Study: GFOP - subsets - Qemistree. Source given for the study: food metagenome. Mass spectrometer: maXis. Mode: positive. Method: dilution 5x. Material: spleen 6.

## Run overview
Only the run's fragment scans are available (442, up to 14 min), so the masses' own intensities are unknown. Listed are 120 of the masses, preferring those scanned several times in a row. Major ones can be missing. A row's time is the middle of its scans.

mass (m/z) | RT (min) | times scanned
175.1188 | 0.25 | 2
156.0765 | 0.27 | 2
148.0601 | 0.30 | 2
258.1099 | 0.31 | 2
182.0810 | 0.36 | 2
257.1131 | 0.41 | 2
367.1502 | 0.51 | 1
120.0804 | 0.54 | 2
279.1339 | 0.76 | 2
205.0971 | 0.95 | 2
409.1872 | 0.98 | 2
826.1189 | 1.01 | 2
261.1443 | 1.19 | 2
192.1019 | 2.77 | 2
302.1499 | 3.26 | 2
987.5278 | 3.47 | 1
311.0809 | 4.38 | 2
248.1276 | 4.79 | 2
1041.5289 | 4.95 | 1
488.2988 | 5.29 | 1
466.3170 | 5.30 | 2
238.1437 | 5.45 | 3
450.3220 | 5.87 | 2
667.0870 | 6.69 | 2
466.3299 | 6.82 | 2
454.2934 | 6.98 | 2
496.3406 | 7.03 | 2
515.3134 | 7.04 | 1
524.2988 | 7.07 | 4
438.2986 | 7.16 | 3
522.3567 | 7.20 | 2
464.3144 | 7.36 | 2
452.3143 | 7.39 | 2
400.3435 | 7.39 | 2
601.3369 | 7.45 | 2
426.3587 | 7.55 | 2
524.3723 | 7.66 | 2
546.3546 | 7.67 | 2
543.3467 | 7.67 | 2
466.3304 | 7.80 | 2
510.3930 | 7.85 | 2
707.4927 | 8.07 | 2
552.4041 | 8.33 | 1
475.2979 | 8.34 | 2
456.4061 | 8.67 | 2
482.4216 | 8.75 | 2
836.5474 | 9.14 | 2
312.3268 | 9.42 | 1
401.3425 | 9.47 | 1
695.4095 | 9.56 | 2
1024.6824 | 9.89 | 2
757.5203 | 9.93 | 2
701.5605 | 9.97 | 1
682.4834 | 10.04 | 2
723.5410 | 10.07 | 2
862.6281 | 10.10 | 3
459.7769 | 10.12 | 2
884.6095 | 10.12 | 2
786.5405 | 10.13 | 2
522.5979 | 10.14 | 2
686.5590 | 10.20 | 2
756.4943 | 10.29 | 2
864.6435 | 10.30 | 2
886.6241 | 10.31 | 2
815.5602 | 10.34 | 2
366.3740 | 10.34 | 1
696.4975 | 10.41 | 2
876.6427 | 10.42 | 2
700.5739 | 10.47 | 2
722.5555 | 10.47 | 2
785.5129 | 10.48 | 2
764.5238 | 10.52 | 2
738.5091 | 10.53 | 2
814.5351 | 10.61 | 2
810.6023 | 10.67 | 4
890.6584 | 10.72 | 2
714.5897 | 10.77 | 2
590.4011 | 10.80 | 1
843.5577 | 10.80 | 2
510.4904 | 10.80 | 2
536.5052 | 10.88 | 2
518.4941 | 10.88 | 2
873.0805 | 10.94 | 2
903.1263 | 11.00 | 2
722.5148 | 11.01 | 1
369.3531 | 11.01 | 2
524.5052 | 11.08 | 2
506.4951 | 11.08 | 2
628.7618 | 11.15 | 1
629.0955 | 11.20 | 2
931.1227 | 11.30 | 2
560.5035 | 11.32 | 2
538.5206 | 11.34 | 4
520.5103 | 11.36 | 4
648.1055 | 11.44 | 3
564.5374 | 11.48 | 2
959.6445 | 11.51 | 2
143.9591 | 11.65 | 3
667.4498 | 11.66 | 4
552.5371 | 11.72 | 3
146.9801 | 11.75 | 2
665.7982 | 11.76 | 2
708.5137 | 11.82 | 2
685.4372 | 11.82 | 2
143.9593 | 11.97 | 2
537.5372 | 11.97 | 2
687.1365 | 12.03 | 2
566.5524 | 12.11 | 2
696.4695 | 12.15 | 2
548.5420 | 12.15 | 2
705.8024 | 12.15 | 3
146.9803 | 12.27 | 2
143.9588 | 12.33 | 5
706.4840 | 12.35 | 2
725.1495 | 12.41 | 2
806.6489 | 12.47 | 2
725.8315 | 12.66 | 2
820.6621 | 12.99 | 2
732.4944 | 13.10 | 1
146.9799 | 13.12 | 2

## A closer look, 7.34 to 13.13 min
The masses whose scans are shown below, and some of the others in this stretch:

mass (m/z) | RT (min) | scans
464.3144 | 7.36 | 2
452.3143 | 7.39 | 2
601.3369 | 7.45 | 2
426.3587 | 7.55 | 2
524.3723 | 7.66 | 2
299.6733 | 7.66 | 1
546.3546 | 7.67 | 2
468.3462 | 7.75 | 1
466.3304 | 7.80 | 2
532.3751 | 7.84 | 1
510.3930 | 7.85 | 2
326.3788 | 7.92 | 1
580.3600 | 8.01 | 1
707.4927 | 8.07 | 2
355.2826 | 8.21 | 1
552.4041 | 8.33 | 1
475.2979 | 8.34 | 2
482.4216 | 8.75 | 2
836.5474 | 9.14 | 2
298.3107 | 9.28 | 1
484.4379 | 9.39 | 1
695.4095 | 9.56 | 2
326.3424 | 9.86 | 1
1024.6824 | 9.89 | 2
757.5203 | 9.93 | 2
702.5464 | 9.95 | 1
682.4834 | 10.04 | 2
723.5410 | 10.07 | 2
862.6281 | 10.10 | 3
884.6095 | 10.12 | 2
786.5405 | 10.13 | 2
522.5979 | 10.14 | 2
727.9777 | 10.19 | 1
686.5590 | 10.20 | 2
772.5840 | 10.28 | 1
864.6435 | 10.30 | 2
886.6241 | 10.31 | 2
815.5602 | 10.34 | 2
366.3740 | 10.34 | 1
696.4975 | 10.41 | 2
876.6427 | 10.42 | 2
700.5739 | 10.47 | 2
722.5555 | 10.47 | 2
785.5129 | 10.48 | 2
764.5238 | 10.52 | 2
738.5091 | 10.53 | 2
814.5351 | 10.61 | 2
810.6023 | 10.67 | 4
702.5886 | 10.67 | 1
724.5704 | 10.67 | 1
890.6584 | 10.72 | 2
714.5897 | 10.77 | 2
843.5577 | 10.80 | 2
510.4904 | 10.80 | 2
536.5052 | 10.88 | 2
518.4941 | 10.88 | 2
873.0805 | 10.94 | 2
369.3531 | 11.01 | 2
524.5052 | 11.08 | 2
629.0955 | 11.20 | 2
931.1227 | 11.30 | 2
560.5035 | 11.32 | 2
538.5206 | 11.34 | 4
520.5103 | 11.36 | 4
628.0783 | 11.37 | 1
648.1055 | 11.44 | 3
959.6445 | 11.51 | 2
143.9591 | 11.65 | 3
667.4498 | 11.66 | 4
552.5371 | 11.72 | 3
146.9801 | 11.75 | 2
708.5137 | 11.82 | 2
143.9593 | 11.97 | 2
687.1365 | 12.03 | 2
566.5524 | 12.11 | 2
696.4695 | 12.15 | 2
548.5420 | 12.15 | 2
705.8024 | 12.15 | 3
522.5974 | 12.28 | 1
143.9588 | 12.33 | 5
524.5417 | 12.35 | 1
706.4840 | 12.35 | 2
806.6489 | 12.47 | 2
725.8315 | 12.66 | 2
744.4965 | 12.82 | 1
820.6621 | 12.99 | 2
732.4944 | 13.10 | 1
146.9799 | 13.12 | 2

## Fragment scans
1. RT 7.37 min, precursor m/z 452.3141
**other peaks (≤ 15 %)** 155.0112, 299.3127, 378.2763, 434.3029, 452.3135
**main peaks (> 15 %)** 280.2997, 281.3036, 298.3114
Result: Tentatively the lipid LPE O-17:1 (C22H46NO6P, [M+H]+). (p = 0.63).
Peak formulas, by exact mass: 155.0112 = C3H8O5P+; 280.2997 = C19H38N+; 298.3114 = C19H40NO+; 378.2763 = C19H41NO4P+ loss of C3H6O2; 434.3029 = C22H45NO5P+ loss of H2O; 452.3135 = precursor

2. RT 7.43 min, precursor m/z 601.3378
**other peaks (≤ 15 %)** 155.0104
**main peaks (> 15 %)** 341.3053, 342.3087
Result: Likely the lipid LPI 18:0 (C27H53O12P, [M+H]+). (p = 0.78).
Peak formulas, by exact mass: 155.0104 = C3H8O5P+; 341.3053 = C21H41O3+

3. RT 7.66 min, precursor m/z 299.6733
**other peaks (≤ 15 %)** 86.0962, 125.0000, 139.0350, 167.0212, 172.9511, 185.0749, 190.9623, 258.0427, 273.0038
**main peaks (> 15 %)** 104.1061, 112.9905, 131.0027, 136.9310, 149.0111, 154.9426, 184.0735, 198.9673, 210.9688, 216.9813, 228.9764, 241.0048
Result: Fragments with one fitting formula: 86.0962 C5H12N+.

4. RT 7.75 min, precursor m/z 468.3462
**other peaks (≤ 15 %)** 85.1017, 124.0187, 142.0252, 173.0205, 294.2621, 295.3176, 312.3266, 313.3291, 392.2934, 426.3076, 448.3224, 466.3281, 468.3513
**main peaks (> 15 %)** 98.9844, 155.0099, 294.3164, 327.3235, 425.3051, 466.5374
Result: Likely the lipid LPE O-18:0 (C23H50NO6P, [M+H]+). (p = 0.82).
Peak formulas, by exact mass: 85.1017 = C6H13+; 98.9844 = H4O4P+; 155.0099 = C3H8O5P+; 173.0205 = C3H10O6P+; 294.3164 = C20H40N+; 312.3266 = C20H42NO+; 327.3235 = C21H43O2+; 392.2934 = C20H43NO4P+ loss of C3H8O2; 425.3051 = C21H46O6P+ loss of C2H5N

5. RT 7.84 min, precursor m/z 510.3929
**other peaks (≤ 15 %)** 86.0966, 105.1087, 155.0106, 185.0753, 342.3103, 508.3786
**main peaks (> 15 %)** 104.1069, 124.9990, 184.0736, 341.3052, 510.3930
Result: [M+H]+ of C26H56NO6P. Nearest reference: LPC O-18:0; the fit is partial.
Peak formulas, by exact mass: 86.0966 = C5H12N+; 104.1069 = C5H14NO+; 124.9990 = C2H6O4P+; 184.0736 = C5H15NO4P+; 510.3930 = precursor

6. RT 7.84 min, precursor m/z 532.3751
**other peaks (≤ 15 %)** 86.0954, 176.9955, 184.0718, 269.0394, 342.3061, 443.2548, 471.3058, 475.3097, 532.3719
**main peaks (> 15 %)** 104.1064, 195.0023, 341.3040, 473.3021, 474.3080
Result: Comes out with scan 5, and together they fit one molecule, C26H56NO6P, as [M+H]+ there and [M+Na]+ here. Tentatively the lipid PC O-18:0 (C26H56NO6P, [M+Na]+). (p = 0.67).
Peak formulas, by exact mass: 86.0954 = C5H12N+; 104.1064 = C5H14NO+; 195.0023 = C3H9NaO6P+; 341.3040 = C21H41O3+; 473.3021 = C23H47NaO6P+ loss of C3H9N; 532.3719 = precursor

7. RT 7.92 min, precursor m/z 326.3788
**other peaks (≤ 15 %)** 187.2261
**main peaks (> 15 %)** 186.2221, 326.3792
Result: Didecyl-dimethylammonium, CCCCCCCCCC[N+](C)(C)CCCCCCCCCC or a close isomer (C22H48N, [M]+). (p = 0.96).
Peak formulas, by exact mass: 186.2221 = C12H28N+; 326.3792 = precursor

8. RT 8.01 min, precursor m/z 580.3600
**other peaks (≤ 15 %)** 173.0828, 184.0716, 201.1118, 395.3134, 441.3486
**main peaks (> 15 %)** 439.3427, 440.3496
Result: Tentatively the lipid PE 23:1;O (C28H54NO9P, [M+H]+). (p = 0.84).
Peak formulas, by exact mass: 201.1118 = C10H17O4+; 395.3134 = C24H43O4+; 439.3427 = C26H47O5+; 440.3496 = C22H51NO5P+

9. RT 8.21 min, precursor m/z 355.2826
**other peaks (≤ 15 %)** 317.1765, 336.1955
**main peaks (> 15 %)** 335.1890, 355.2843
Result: Ion formula probably C21H39O4+. A better scan would help confirm this.

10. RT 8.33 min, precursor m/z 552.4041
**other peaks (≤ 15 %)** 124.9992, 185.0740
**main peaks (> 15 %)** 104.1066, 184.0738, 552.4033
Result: Likely formula C28H58NO7P ([M+H]+, ion C28H59NO7P+). (p = 0.96).
Peak formulas, by exact mass: 104.1066 = C5H14NO+; 124.9992 = C2H6O4P+; 184.0738 = C5H15NO4P+; 552.4033 = precursor

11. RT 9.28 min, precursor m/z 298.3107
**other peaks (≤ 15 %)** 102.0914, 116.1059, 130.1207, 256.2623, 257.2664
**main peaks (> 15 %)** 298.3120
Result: Likely formula C19H39NO ([M+H]+, ion C19H40NO+). (p = 0.91). Likely class: Fatty Acyls.
Peak formulas, by exact mass: 102.0914 = C5H12NO+; 116.1059 = C6H14NO+; 256.2623 = C16H34NO+ loss of C3H6; 298.3120 = precursor

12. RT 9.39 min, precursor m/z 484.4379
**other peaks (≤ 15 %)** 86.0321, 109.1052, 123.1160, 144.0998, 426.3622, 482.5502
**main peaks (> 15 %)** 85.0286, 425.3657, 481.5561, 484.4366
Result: Composition C29H58NO4+; not identified further.

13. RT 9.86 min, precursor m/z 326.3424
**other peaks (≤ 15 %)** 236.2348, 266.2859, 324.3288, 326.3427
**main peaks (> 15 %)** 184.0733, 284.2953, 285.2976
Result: Composition C21H44NO+; not identified further. A better scan would help confirm this. (p = 0.96).
Peak formulas, by exact mass: 284.2953 = C18H38NO+ loss of C3H6; 326.3427 = precursor

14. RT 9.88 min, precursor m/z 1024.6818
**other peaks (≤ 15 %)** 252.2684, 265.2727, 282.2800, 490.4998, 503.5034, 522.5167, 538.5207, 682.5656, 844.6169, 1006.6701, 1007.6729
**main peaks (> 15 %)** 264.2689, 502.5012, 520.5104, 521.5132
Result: Composition C52H98NO18+; not identified further. Much of the strong signal is not assigned to this ion.

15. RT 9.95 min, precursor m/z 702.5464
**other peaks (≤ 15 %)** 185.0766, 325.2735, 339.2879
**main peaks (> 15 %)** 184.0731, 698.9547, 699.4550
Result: Ion formula probably C39H77NO7P+. (p = 0.88). Likely class: Glycerophospholipids. A better scan would help confirm this.
Peak formulas, by exact mass: 184.0731 = C5H15NO4P+; 325.2735 = C20H37O3+; 339.2879 = C21H39O3+

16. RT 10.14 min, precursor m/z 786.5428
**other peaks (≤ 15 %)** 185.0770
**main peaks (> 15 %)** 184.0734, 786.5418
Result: Ion formula probably C46H77NO7P+. This ion alone may not settle the call. (p = 0.76).
Peak formulas, by exact mass: 184.0734 = C5H15NO4P+; 786.5418 = precursor

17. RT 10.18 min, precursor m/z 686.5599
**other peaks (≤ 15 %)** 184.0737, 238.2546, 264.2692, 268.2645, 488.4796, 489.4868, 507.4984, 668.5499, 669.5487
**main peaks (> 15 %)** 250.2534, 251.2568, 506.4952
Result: Tentatively the lipid HexCer 33:1;O2 (C39H75NO8, [M+H]+). (p = 0.56).
Peak formulas, by exact mass: 250.2534 = C17H32N+; 264.2692 = C18H34N+; 268.2645 = C17H34NO+; 488.4796 = C33H62NO+; 506.4952 = C33H64NO2+; 668.5499 = C39H74NO7+ loss of H2O

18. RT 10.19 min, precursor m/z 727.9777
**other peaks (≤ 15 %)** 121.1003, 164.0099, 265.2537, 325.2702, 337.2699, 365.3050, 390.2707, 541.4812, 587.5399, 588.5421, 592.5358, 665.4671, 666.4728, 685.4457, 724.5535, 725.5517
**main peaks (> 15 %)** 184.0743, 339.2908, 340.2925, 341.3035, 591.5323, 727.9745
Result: No annotation.

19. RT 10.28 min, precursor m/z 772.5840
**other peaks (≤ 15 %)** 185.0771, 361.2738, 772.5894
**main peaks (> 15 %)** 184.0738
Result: Ion formula probably C43H83NO8P+. (p = 0.67).
Peak formulas, by exact mass: 184.0738 = C5H15NO4P+; 361.2738 = C23H37O3+; 772.5894 = precursor

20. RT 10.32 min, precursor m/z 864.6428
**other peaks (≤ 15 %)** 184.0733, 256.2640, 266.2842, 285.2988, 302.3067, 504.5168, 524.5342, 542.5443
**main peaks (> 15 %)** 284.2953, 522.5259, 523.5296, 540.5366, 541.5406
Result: Tentatively the lipid Hex2Cer 34:0;O2 (C46H89NO13, [M+H]+). (p = 0.63).
Peak formulas, by exact mass: 256.2640 = C16H34NO+; 266.2842 = C18H36N+; 284.2953 = C18H38NO+; 302.3067 = C18H40NO2+; 504.5168 = C34H66NO+; 522.5259 = C34H68NO2+; 540.5366 = C34H70NO3+

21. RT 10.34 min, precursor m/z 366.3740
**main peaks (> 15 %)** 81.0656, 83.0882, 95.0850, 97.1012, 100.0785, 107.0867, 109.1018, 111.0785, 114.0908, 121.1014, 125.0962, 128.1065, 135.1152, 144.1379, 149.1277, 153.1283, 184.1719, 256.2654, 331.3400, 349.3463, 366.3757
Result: Composition C24H48NO+; not identified further. (p = 0.95).
Peak formulas, by exact mass: 95.0850 = C7H11+; 97.1012 = C7H13+; 109.1018 = C8H13+; 114.0908 = C6H12NO+; 121.1014 = C9H13+; 125.0962 = C8H13O+; 128.1065 = C7H14NO+; 144.1379 = C8H18NO+; 153.1283 = C10H17O+; 349.3463 = C24H45O+ loss of NH3; 366.3757 = precursor

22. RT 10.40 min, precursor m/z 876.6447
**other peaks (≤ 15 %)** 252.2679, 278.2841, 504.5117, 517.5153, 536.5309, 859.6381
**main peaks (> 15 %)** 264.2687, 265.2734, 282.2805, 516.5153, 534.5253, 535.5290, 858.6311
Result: Tentatively the lipid Hex2Cer 35:1;O2 (C47H89NO13, [M+H]+). (p = 0.68).
Peak formulas, by exact mass: 252.2679 = C17H34N+; 264.2687 = C18H34N+; 278.2841 = C19H36N+; 282.2805 = C18H36NO+; 504.5117 = C34H66NO+; 516.5153 = C35H66NO+; 534.5253 = C35H68NO2+; 858.6311 = C47H88NO12+ loss of H2O; 859.6381 = C47H89NO12+•

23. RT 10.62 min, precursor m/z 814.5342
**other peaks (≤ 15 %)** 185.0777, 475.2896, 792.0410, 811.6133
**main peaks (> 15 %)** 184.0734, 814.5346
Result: Ion formula probably C47H77NO8P+. A better scan would help confirm this. (p = 0.78).
Peak formulas, by exact mass: 184.0734 = C5H15NO4P+; 814.5346 = precursor

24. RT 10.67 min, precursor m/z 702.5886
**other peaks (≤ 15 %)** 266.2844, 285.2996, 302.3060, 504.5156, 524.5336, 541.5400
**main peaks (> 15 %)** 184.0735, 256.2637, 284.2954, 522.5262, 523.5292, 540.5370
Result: Precursor loses C6H10O5 to 540.5370, C6H12O6 to 522.5262.

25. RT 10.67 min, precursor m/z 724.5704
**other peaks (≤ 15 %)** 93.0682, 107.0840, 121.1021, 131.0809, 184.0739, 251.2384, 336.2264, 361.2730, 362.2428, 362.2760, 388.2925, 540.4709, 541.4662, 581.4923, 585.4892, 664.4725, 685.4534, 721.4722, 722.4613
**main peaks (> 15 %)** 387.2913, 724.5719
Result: Fragments with one fitting formula: 131.0809 C5H11N2O2+, 121.1021 C9H13+. Ranked ion formulas (unconfirmed): C40H79NNaO8+ 0.09.

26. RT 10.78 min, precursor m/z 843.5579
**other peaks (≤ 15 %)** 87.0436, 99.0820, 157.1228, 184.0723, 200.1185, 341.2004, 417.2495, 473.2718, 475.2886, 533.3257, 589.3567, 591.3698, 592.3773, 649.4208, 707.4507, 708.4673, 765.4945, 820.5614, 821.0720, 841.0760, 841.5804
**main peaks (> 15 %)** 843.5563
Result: Fragments with one fitting formula: 157.1228 C9H17O2+, 87.0436 C4H7O2+.

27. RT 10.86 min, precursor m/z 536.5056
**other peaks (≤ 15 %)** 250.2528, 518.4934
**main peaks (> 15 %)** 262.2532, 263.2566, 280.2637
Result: Tentatively the lipid Cer 34:2;O2 (C34H65NO3, [M+H]+). (p = 0.54).
Peak formulas, by exact mass: 250.2528 = C17H32N+; 262.2532 = C18H32N+; 280.2637 = C18H34NO+; 518.4934 = C34H64NO2+ loss of H2O

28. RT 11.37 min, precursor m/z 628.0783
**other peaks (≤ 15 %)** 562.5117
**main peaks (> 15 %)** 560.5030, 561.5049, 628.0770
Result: Likely inorganic or metal-containing ion. (p = 0.80)

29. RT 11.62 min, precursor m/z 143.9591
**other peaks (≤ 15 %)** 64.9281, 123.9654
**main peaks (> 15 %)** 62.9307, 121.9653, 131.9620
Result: Likely inorganic or metal-containing ion. (p = 0.80)

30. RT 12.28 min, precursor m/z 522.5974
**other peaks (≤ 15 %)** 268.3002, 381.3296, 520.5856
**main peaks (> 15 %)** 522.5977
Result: Composition C36H76N+; not identified further. A better scan would help confirm this.

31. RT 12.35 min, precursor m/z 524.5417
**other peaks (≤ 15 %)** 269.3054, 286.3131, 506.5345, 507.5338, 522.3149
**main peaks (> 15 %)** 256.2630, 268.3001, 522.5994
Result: Likely formula C34H69NO2 ([M+H]+, ion C34H70NO2+).

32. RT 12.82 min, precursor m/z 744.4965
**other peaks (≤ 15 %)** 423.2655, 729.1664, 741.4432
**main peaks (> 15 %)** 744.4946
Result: Ion formula probably C45H66N3O6+.

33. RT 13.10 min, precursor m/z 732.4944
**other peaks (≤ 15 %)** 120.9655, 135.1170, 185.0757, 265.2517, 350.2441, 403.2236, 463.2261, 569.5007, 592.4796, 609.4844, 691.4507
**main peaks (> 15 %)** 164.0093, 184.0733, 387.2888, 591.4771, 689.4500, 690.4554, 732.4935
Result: Ion formula probably C40H72NNaO7P+. This ion alone may not settle the call. (p = 0.83).
Peak formulas, by exact mass: 135.1170 = C10H15+; 164.0093 = C2H8NNaO4P+; 689.4500 = C38H67NaO7P+ loss of C2H5N; 732.4935 = precursor

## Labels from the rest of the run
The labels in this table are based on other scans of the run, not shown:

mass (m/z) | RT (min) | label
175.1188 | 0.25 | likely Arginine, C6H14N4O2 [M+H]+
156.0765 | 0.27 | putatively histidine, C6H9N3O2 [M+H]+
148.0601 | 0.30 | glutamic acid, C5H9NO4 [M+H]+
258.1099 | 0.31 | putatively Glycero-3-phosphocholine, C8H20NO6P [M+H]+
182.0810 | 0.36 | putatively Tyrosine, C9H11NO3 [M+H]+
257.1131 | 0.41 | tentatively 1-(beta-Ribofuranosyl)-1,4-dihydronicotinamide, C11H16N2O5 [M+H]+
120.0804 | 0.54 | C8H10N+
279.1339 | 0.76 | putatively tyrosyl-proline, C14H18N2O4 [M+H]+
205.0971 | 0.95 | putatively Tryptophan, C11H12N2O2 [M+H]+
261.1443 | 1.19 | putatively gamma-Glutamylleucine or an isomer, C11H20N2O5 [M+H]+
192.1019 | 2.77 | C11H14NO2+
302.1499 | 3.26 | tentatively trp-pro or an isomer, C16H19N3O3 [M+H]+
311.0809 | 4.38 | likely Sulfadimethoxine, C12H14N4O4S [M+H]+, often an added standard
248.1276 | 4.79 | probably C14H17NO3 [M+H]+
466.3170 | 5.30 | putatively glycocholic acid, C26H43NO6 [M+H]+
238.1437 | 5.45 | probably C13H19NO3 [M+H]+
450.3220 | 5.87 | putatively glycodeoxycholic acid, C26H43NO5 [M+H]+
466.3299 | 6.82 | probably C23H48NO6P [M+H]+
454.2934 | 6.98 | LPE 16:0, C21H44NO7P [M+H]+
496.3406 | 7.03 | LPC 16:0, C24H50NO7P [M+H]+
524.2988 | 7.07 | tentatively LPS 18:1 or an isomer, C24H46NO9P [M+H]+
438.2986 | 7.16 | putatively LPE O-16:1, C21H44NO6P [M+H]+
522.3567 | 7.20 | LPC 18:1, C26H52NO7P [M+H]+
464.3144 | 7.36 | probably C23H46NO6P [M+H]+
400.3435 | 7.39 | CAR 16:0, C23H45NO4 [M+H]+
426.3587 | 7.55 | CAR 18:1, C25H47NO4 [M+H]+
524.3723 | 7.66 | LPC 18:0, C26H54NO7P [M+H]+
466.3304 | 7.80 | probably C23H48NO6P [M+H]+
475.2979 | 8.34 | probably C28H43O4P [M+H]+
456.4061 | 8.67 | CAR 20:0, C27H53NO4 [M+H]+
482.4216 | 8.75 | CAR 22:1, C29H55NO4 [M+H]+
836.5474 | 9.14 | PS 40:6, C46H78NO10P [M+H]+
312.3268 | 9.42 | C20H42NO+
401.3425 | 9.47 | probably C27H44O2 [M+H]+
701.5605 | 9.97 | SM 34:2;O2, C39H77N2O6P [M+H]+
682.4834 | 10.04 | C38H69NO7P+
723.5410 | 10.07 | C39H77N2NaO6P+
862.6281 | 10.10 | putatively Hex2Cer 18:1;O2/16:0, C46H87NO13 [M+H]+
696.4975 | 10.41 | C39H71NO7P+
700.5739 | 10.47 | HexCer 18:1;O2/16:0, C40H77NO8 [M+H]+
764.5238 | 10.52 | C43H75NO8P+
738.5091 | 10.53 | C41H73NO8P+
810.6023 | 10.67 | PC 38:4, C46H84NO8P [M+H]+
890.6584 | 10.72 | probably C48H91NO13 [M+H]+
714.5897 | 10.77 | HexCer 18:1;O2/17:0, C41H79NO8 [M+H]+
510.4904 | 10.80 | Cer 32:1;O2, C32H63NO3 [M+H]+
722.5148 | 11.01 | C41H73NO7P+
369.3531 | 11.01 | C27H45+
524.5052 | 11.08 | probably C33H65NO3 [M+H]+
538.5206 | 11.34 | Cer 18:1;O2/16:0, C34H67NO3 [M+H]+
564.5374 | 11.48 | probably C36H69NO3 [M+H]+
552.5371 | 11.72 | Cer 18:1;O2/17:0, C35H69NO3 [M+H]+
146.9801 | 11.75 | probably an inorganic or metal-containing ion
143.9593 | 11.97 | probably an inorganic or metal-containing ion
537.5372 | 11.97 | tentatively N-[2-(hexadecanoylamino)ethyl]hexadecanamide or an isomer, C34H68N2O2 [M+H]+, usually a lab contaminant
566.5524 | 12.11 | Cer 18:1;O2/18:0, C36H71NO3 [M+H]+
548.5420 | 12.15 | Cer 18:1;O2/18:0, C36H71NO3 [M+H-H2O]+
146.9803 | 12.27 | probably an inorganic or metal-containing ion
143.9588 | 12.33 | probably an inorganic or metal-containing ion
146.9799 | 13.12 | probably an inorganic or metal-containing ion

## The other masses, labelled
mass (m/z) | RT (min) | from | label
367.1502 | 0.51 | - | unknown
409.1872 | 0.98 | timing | probably [2M+H]+ of the molecule that gives 205.0971 (putatively Tryptophan)
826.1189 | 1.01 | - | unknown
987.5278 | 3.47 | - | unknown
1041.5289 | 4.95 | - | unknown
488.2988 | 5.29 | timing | probably [M+Na]+ of the molecule that gives 466.3170 (putatively glycocholic acid)
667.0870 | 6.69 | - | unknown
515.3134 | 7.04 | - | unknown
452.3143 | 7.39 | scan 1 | tentatively LPE O-17:1, C22H46NO6P [M+H]+
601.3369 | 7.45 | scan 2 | likely LPI 18:0, C27H53O12P [M+H]+
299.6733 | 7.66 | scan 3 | unknown
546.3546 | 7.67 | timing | probably [M+Na]+ of the molecule that gives 524.3723 (LPC 18:0)
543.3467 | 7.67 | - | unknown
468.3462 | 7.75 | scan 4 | likely LPE O-18:0, C23H50NO6P [M+H]+
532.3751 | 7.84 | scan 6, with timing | probably [M+Na]+ of the molecule that gives 510.3930 (tentatively LPC O-18:0 or an isomer)
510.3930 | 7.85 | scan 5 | tentatively LPC O-18:0 or an isomer, C26H56NO6P [M+H]+
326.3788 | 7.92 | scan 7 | Didecyl-dimethylammonium or an isomer, C22H48N [M]+, usually a lab contaminant
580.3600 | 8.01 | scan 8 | tentatively PE 23:1;O, C28H54NO9P [M+H]+
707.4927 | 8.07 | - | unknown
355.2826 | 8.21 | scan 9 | tentatively C21H39O4+
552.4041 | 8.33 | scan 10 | probably C28H58NO7P [M+H]+
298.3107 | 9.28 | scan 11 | probably C19H39NO [M+H]+
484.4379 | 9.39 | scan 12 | probably C29H58NO4+
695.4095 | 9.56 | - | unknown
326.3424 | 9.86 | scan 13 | probably C21H44NO+
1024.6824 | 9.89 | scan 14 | probably C52H98NO18+ (the spectrum may be mixed)
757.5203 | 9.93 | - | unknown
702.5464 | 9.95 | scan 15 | tentatively C39H77NO7P+
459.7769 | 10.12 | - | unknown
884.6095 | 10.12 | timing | probably [M+Na]+ of the molecule that gives 862.6281 (putatively Hex2Cer 18:1;O2/16:0)
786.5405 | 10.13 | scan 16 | tentatively C46H77NO7P+
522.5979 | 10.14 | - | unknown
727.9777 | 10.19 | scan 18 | unknown
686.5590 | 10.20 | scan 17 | tentatively HexCer 33:1;O2, C39H75NO8 [M+H]+
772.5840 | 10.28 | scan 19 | tentatively C43H83NO8P+
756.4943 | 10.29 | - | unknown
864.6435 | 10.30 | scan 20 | tentatively Hex2Cer 34:0;O2, C46H89NO13 [M+H]+
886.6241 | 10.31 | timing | probably [M+Na]+ of the molecule that gives 864.6435 (tentatively Hex2Cer 34:0;O2)
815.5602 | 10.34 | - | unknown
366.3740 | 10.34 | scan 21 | C24H48NO+
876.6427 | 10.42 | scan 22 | tentatively Hex2Cer 35:1;O2, C47H89NO13 [M+H]+
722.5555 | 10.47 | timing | probably [M+Na]+ of the molecule that gives 700.5739 (HexCer 18:1;O2/16:0)
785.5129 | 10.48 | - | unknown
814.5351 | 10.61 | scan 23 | tentatively C47H77NO8P+
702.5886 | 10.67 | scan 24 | unknown
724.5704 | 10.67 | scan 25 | unknown
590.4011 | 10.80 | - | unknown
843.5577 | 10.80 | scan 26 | unknown
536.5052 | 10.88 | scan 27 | tentatively Cer 34:2;O2, C34H65NO3 [M+H]+
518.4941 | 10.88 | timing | probably [M+H-H2O]+ of the molecule that gives 536.5052 (tentatively Cer 34:2;O2)
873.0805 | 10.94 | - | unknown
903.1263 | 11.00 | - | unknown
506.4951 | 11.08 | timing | probably [M+H-H2O]+ of the molecule that gives 524.5052 (C33H65NO3)
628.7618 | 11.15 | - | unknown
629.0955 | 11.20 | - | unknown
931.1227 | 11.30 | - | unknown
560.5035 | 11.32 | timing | probably [M+Na]+ of the molecule that gives 538.5206 (Cer 18:1;O2/16:0)
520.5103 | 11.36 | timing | probably [M+H-H2O]+ of the molecule that gives 538.5206 (Cer 18:1;O2/16:0)
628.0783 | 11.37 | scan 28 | probably an inorganic or metal-containing ion
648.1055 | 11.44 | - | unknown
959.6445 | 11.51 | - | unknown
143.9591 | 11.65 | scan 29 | probably an inorganic or metal-containing ion
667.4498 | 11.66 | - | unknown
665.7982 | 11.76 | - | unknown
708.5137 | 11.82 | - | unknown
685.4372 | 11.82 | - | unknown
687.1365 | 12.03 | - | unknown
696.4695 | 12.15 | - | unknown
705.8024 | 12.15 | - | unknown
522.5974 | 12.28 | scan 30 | probably C36H76N+
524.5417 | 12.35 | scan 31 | probably C34H69NO2 [M+H]+
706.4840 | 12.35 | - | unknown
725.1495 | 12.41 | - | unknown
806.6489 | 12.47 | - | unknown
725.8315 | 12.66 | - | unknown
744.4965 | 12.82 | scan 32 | tentatively C45H66N3O6+
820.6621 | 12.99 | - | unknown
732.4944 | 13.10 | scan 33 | tentatively C40H72NNaO7P+

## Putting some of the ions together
- At 0.95 min, 2 masses probably come from one molecule, putatively Tryptophan (C11H12N2O2): 205.0971 [M+H]+ and 409.1872 [2M+H]+.
- At 5.30 min, 2 masses probably come from one molecule, putatively glycocholic acid (C26H43NO6): 466.3170 [M+H]+ and 488.2988 [M+Na]+.
- At 7.66 min, 2 masses probably come from one molecule, LPC 18:0 (C26H54NO7P): 524.3723 [M+H]+ and 546.3546 [M+Na]+.
- At 7.85 min, 2 masses probably come from one molecule, tentatively LPC O-18:0 or an isomer (C26H56NO6P): 510.3930 [M+H]+ and 532.3751 [M+Na]+.
- At 10.10 min, 2 masses probably come from one molecule, putatively Hex2Cer 18:1;O2/16:0 (C46H87NO13): 862.6281 [M+H]+ and 884.6095 [M+Na]+.
- At 10.30 min, 2 masses probably come from one molecule, tentatively Hex2Cer 34:0;O2 (C46H89NO13): 864.6435 [M+H]+ and 886.6241 [M+Na]+.
- At 10.47 min, 2 masses probably come from one molecule, HexCer 18:1;O2/16:0 (C40H77NO8): 700.5739 [M+H]+ and 722.5555 [M+Na]+.
- At 10.88 min, 2 masses probably come from one molecule, tentatively Cer 34:2;O2 (C34H65NO3): 536.5052 [M+H]+ and 518.4941 [M+H-H2O]+.
- At 11.08 min, 2 masses probably come from one molecule, C33H65NO3: 524.5052 [M+H]+ and 506.4951 [M+H-H2O]+.
- At 11.34 min, 3 masses probably come from one molecule, Cer 18:1;O2/16:0 (C34H67NO3): 538.5206 [M+H]+, 560.5035 [M+Na]+ and 520.5103 [M+H-H2O]+.